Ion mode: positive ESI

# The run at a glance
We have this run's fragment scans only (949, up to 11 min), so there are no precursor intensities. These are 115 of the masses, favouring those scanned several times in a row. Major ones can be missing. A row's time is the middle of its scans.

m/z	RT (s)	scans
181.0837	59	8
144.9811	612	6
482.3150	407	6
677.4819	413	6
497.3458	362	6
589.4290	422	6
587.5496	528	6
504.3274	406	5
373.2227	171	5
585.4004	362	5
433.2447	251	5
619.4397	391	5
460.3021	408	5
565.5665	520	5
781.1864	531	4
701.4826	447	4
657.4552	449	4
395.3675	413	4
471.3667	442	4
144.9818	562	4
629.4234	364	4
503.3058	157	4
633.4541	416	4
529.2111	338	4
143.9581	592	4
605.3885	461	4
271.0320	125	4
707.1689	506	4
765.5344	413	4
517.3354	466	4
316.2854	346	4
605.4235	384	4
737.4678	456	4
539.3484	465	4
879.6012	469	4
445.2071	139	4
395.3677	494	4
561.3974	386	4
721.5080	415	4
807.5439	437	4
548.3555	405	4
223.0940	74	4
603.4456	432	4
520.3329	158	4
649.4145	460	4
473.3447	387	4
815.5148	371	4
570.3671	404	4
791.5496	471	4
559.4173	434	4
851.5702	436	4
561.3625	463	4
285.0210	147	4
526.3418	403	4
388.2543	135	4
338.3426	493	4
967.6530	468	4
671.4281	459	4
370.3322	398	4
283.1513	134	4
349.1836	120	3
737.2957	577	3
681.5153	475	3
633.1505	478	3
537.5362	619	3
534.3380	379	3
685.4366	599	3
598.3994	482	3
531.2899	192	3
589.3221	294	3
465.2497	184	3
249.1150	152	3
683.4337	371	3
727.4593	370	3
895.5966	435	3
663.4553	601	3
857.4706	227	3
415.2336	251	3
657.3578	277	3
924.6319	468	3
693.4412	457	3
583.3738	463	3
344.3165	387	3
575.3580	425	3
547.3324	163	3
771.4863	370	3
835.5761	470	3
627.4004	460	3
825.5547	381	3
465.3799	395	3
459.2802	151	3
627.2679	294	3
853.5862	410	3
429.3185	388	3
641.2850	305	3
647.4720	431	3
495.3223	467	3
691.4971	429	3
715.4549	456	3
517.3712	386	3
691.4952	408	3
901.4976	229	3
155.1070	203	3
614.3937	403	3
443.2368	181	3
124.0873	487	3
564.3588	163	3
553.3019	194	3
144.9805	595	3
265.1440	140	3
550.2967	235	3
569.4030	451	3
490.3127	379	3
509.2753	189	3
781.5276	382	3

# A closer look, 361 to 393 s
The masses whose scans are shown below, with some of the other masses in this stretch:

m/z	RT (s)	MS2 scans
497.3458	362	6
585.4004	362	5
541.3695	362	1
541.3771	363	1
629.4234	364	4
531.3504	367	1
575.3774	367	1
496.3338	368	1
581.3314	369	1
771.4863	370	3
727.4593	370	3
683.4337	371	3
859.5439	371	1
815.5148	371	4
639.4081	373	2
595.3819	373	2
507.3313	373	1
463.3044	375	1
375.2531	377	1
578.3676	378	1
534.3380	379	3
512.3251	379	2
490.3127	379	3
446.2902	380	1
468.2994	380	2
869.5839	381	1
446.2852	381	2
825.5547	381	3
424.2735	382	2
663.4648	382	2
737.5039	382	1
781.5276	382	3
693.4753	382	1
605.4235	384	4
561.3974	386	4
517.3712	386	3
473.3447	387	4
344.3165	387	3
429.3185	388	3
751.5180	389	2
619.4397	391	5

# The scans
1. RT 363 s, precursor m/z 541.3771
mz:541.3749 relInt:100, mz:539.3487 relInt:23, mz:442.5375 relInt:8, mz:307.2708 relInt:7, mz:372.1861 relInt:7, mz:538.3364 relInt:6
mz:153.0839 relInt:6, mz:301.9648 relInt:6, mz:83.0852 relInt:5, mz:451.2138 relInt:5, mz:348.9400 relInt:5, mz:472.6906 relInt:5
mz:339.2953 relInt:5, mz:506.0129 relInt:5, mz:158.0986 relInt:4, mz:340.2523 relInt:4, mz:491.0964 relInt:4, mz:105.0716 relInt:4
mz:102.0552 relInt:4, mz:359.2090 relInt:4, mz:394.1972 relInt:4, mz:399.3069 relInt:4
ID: Small ions: 102.0552 C4H8NO2+, 83.0852 C6H11+.

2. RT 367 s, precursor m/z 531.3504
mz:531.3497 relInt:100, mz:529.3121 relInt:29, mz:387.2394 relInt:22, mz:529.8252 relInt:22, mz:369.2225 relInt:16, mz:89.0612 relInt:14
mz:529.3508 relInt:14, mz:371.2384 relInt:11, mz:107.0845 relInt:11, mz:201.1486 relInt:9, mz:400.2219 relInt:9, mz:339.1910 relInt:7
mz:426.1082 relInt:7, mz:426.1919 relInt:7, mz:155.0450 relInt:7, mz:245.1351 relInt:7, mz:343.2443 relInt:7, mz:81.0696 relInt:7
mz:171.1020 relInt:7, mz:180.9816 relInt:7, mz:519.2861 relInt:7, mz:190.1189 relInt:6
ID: Ion formula C26H52NaO9+; adduct and structure open. This ion alone may not settle the call.

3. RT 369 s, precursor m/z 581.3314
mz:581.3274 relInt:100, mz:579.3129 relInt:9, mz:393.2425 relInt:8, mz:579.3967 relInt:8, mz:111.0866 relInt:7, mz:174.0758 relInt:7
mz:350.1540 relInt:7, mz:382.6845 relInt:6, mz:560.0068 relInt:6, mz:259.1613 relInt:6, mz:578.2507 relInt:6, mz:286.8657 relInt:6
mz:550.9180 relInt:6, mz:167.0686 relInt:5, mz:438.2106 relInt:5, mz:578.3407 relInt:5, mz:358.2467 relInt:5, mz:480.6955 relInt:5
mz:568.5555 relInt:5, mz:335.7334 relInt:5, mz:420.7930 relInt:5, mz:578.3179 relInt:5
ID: Ion formula probably C29H50NaO10+. A better scan would help confirm this.

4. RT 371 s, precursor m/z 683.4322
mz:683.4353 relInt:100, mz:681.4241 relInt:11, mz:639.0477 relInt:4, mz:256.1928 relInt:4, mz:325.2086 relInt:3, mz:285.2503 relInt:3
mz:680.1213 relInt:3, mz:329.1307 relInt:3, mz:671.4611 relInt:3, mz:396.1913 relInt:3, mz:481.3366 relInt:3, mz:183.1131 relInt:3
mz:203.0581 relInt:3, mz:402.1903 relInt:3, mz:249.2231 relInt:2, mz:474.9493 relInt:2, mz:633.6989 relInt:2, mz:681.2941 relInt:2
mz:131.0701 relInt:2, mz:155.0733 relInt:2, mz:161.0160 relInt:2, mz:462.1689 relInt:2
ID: Ion formula probably C35H64NaO11+. This ion alone may not settle the call.

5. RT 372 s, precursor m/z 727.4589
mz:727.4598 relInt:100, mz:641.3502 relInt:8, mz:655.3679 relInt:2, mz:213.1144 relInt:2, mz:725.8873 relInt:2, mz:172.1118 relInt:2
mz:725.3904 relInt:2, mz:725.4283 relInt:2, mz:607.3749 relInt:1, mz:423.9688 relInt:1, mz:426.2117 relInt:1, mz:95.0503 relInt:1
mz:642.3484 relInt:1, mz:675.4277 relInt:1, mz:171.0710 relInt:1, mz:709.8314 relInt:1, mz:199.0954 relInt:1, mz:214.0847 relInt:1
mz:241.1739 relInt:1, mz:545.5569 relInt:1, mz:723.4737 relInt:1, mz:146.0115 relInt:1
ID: Ion formula probably C39H67O12+. A better scan would help confirm this.

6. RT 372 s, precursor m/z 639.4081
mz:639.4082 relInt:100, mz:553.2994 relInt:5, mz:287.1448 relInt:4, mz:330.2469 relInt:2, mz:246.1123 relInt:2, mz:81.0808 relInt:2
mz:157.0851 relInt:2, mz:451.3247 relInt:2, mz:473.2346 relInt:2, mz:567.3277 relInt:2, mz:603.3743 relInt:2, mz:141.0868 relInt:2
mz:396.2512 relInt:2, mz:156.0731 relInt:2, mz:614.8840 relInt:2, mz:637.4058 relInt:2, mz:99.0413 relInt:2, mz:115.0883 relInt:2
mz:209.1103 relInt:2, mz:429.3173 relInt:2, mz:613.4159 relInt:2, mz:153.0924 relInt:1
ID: Ion formula probably C35H59O10+. A better scan would help confirm this.

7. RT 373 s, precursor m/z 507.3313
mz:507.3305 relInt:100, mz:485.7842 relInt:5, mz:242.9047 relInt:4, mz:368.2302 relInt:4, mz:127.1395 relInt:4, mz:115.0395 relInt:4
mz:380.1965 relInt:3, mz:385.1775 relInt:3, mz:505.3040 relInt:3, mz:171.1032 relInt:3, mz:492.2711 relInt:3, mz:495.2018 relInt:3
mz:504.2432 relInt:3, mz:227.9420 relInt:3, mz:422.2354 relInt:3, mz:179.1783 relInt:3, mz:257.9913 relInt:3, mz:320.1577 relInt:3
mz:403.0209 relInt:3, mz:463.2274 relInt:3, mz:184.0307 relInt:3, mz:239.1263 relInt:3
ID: Ion formula probably C29H47O7+. A better scan would help confirm this.

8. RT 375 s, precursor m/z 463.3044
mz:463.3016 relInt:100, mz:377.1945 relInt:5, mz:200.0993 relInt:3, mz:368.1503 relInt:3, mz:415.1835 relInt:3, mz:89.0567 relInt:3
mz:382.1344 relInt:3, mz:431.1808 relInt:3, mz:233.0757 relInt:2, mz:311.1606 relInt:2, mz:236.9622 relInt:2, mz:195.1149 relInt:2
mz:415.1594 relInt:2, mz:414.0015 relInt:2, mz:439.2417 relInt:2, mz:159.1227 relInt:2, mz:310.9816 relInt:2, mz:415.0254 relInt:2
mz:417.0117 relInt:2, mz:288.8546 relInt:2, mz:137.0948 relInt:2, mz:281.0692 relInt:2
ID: Ion formula probably C25H44NaO6+. This ion alone may not settle the call.

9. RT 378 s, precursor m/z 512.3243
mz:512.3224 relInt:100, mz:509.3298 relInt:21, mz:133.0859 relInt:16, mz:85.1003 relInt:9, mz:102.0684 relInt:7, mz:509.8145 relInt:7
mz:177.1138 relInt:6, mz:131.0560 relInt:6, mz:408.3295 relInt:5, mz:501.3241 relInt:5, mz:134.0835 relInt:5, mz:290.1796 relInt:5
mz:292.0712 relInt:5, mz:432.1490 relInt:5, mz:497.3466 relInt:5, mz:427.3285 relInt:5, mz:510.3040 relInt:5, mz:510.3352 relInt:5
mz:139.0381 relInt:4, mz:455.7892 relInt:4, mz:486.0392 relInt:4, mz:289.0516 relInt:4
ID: Small ions: 133.0859 C6H13O3+, 85.1003 C6H13+.

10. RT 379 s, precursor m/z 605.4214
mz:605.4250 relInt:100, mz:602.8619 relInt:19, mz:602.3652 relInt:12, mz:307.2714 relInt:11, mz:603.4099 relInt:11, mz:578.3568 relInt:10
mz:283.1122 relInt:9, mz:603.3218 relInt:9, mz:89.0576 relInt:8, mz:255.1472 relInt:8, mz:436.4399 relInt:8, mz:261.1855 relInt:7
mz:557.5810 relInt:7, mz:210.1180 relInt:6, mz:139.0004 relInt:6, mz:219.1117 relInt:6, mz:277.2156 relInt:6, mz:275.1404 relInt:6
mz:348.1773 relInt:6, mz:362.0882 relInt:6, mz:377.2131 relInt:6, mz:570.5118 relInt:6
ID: Ion formula probably C30H62NaO10+. A better scan would help confirm this.

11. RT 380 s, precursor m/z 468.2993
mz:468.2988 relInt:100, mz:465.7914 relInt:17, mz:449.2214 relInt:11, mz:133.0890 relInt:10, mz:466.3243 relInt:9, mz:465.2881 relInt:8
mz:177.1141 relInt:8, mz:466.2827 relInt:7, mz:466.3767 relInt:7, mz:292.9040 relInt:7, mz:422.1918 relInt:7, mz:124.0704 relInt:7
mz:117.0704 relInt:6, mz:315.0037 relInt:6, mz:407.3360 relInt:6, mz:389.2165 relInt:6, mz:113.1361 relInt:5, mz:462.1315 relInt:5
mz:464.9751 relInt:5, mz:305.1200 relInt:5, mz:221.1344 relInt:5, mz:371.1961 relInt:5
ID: Small ions: 117.0704 C9H9+.

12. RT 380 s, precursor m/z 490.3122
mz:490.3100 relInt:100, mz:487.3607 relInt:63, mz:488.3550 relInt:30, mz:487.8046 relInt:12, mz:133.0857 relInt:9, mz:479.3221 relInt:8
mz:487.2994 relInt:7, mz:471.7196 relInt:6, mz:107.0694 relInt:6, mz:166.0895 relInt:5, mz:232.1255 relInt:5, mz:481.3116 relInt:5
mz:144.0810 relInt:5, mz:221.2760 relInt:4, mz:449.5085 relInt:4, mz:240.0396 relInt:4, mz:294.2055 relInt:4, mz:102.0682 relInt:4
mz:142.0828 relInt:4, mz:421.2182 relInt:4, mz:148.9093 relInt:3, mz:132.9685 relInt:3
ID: Small ions: 144.0810 C10H10N+, 133.0857 C6H13O3+, 107.0694 C4H11O3+.

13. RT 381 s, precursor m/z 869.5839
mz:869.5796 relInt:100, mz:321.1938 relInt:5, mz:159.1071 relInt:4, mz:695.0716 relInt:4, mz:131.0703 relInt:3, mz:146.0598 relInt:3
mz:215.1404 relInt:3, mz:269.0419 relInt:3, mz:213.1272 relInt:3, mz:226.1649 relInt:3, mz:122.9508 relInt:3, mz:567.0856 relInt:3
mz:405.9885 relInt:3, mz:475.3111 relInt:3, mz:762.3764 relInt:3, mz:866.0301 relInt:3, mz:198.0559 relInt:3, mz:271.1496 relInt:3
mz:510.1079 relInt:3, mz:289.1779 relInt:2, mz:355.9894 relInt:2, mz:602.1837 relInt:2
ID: Ion formula probably C42H86NaO16+. This ion alone may not settle the call.

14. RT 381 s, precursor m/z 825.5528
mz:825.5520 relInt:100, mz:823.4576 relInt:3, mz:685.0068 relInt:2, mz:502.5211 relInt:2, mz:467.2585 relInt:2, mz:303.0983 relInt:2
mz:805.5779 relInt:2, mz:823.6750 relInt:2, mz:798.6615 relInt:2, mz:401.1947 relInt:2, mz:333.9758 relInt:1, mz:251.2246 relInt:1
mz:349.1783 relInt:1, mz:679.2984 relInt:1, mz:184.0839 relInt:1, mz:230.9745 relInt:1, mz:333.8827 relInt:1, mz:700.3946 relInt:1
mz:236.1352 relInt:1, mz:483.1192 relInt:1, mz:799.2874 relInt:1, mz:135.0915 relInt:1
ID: Ion formula probably C40H82NaO15+. This ion alone may not settle the call.

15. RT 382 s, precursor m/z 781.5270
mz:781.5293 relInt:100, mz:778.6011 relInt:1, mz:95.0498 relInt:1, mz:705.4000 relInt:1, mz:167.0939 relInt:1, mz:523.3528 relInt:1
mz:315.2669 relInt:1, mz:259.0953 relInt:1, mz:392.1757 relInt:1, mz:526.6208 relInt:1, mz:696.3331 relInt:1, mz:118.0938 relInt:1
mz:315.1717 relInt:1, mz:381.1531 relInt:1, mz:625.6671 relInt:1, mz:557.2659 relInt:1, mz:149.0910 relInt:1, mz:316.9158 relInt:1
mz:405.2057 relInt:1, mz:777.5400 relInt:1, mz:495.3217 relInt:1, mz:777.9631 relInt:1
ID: Ion formula probably C38H78NaO14+. This ion alone may not settle the call.

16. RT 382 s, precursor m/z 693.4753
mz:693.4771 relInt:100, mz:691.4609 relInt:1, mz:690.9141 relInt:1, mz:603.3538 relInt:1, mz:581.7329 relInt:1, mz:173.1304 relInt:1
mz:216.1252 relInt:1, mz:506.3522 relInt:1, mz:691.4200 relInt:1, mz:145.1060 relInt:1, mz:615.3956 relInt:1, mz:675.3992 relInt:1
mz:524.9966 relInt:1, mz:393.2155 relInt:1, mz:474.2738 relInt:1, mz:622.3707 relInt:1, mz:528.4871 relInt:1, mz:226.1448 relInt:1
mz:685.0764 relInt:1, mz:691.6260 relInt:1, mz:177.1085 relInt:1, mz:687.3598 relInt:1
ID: Ion formula probably C34H70NaO12+. This ion alone may not settle the call.

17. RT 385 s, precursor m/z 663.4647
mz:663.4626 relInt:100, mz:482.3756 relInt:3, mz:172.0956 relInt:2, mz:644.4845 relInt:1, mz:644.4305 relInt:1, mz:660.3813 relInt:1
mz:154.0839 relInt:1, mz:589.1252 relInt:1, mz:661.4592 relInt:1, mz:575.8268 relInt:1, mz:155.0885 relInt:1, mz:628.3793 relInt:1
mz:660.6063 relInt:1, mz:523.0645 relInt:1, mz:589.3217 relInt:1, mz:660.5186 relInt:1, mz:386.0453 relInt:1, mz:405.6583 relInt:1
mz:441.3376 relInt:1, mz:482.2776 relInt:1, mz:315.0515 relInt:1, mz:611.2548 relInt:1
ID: Ion formula C33H68NaO11+; adduct and structure open. This ion alone may not settle the call.

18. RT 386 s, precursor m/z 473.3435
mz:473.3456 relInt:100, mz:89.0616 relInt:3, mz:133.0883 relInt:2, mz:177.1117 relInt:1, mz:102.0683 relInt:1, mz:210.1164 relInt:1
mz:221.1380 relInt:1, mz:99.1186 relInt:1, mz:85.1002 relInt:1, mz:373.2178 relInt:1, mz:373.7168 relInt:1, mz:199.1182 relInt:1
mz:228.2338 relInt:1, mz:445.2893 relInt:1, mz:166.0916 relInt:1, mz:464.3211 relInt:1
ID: Ion formula probably C24H50NaO7+. A better scan would help confirm this.

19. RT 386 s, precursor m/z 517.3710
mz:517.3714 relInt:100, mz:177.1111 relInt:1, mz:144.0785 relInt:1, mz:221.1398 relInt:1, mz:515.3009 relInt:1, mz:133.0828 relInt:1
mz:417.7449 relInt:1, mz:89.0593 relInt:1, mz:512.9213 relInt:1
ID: Tentatively Dodecylheptaglycol, CCCCCCCCCCCCOCCOCCOCCOCCOCCOCCOCCO or a related isomer (C26H54O8, [M+Na]+).

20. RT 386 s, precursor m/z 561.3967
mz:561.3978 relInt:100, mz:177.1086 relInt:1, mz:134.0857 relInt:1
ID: Ion formula probably C28H58NaO9+. A better scan would help confirm this.

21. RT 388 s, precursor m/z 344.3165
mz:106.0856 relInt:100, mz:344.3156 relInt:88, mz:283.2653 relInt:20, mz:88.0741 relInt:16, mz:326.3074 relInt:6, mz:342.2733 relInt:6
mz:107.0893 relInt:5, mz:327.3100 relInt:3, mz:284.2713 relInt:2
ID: Ion formula C20H42NO3+; adduct and structure open. A better scan would help confirm this.
Peak formulas, by exact mass:
  106.0856 C4H12NO2+
  344.3156 precursor
Candidates for C20H41NO3 [M+H]+, with the chance of each:
  N,N-bis(2-hydroxyethyl)hexadecanamide, CCCCCCCCCCCCCCCC(=O)N(CCO)CCO 0.18
  none of these 0.82

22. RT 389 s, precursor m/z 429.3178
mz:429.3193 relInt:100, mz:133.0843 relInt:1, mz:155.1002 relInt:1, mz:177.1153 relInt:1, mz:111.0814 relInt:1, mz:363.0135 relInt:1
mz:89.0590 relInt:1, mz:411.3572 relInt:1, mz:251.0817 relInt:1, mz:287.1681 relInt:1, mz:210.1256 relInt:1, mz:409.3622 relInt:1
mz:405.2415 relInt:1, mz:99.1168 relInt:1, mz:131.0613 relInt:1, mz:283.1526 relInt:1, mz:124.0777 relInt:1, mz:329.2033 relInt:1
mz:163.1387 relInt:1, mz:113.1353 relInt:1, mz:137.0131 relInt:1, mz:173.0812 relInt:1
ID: Ion formula probably C22H46NaO6+. A better scan would help confirm this.

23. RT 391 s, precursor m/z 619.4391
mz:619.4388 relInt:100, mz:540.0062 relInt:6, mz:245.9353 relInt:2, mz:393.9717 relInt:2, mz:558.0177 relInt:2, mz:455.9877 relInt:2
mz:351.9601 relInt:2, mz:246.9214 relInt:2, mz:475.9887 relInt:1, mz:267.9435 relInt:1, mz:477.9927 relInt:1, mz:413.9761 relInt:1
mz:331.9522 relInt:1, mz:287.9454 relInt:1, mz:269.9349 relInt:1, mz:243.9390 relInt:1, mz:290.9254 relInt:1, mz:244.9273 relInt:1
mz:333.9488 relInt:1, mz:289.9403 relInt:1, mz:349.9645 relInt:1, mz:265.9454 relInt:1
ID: Ion formula probably C31H64NaO10+. This ion alone may not settle the call.

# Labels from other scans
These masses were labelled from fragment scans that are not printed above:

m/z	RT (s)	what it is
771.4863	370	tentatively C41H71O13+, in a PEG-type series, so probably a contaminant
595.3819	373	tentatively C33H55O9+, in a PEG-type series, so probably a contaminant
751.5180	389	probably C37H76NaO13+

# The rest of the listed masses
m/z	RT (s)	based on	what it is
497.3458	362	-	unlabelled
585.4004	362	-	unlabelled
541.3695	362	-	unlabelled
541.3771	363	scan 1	unlabelled
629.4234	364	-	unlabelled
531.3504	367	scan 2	probably C26H52NaO9+
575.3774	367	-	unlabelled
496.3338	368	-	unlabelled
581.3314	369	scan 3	tentatively C29H50NaO10+
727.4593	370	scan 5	tentatively C39H67O12+, in a PEG-type series, so probably a contaminant
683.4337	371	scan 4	tentatively C35H64NaO11+, in a PEG-type series, so probably a contaminant
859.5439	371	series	probably an ethoxylated polymer, one of a series with steps of C2H4O
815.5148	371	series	probably an ethoxylated polymer, one of a series with steps of C2H4O
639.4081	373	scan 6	tentatively C35H59O10+, in a PEG-type series, so probably a contaminant
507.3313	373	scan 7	tentatively C29H47O7+
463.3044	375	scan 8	tentatively C25H44NaO6+
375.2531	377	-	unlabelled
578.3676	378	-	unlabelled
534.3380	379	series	probably an ethoxylated polymer, one of a series with steps of C2H4O
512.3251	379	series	probably an ethoxylated polymer, one of a series with steps of C2H4O
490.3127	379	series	probably an ethoxylated polymer, one of a series with steps of C2H4O
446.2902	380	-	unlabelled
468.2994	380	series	probably an ethoxylated polymer, one of a series with steps of C2H4O
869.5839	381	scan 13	tentatively C42H86NaO16+, in a PEG-type series, so probably a contaminant
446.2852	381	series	probably an ethoxylated polymer, one of a series with steps of C2H4O
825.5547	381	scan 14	tentatively C40H82NaO15+, in a PEG-type series, so probably a contaminant
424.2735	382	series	probably an ethoxylated polymer, one of a series with steps of C2H4O
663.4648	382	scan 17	probably C33H68NaO11+
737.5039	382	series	probably an ethoxylated polymer, one of a series with steps of C2H4O
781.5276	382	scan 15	tentatively C38H78NaO14+, in a PEG-type series, so probably a contaminant
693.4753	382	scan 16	tentatively C34H70NaO12+, in a PEG-type series, so probably a contaminant
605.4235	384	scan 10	tentatively C30H62NaO10+, in a PEG-type series, so probably a contaminant
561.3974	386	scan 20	tentatively C28H58NaO9+, in a PEG-type series, so probably a contaminant
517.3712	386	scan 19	tentatively Dodecylheptaglycol or an isomer, C26H54O8 [M+Na]+, usually a lab contaminant
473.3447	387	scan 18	tentatively C24H50NaO7+, in a PEG-type series, so probably a contaminant
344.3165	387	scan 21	probably C20H42NO3+
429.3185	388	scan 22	tentatively C22H46NaO6+, in a PEG-type series, so probably a contaminant
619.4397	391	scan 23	tentatively C31H64NaO10+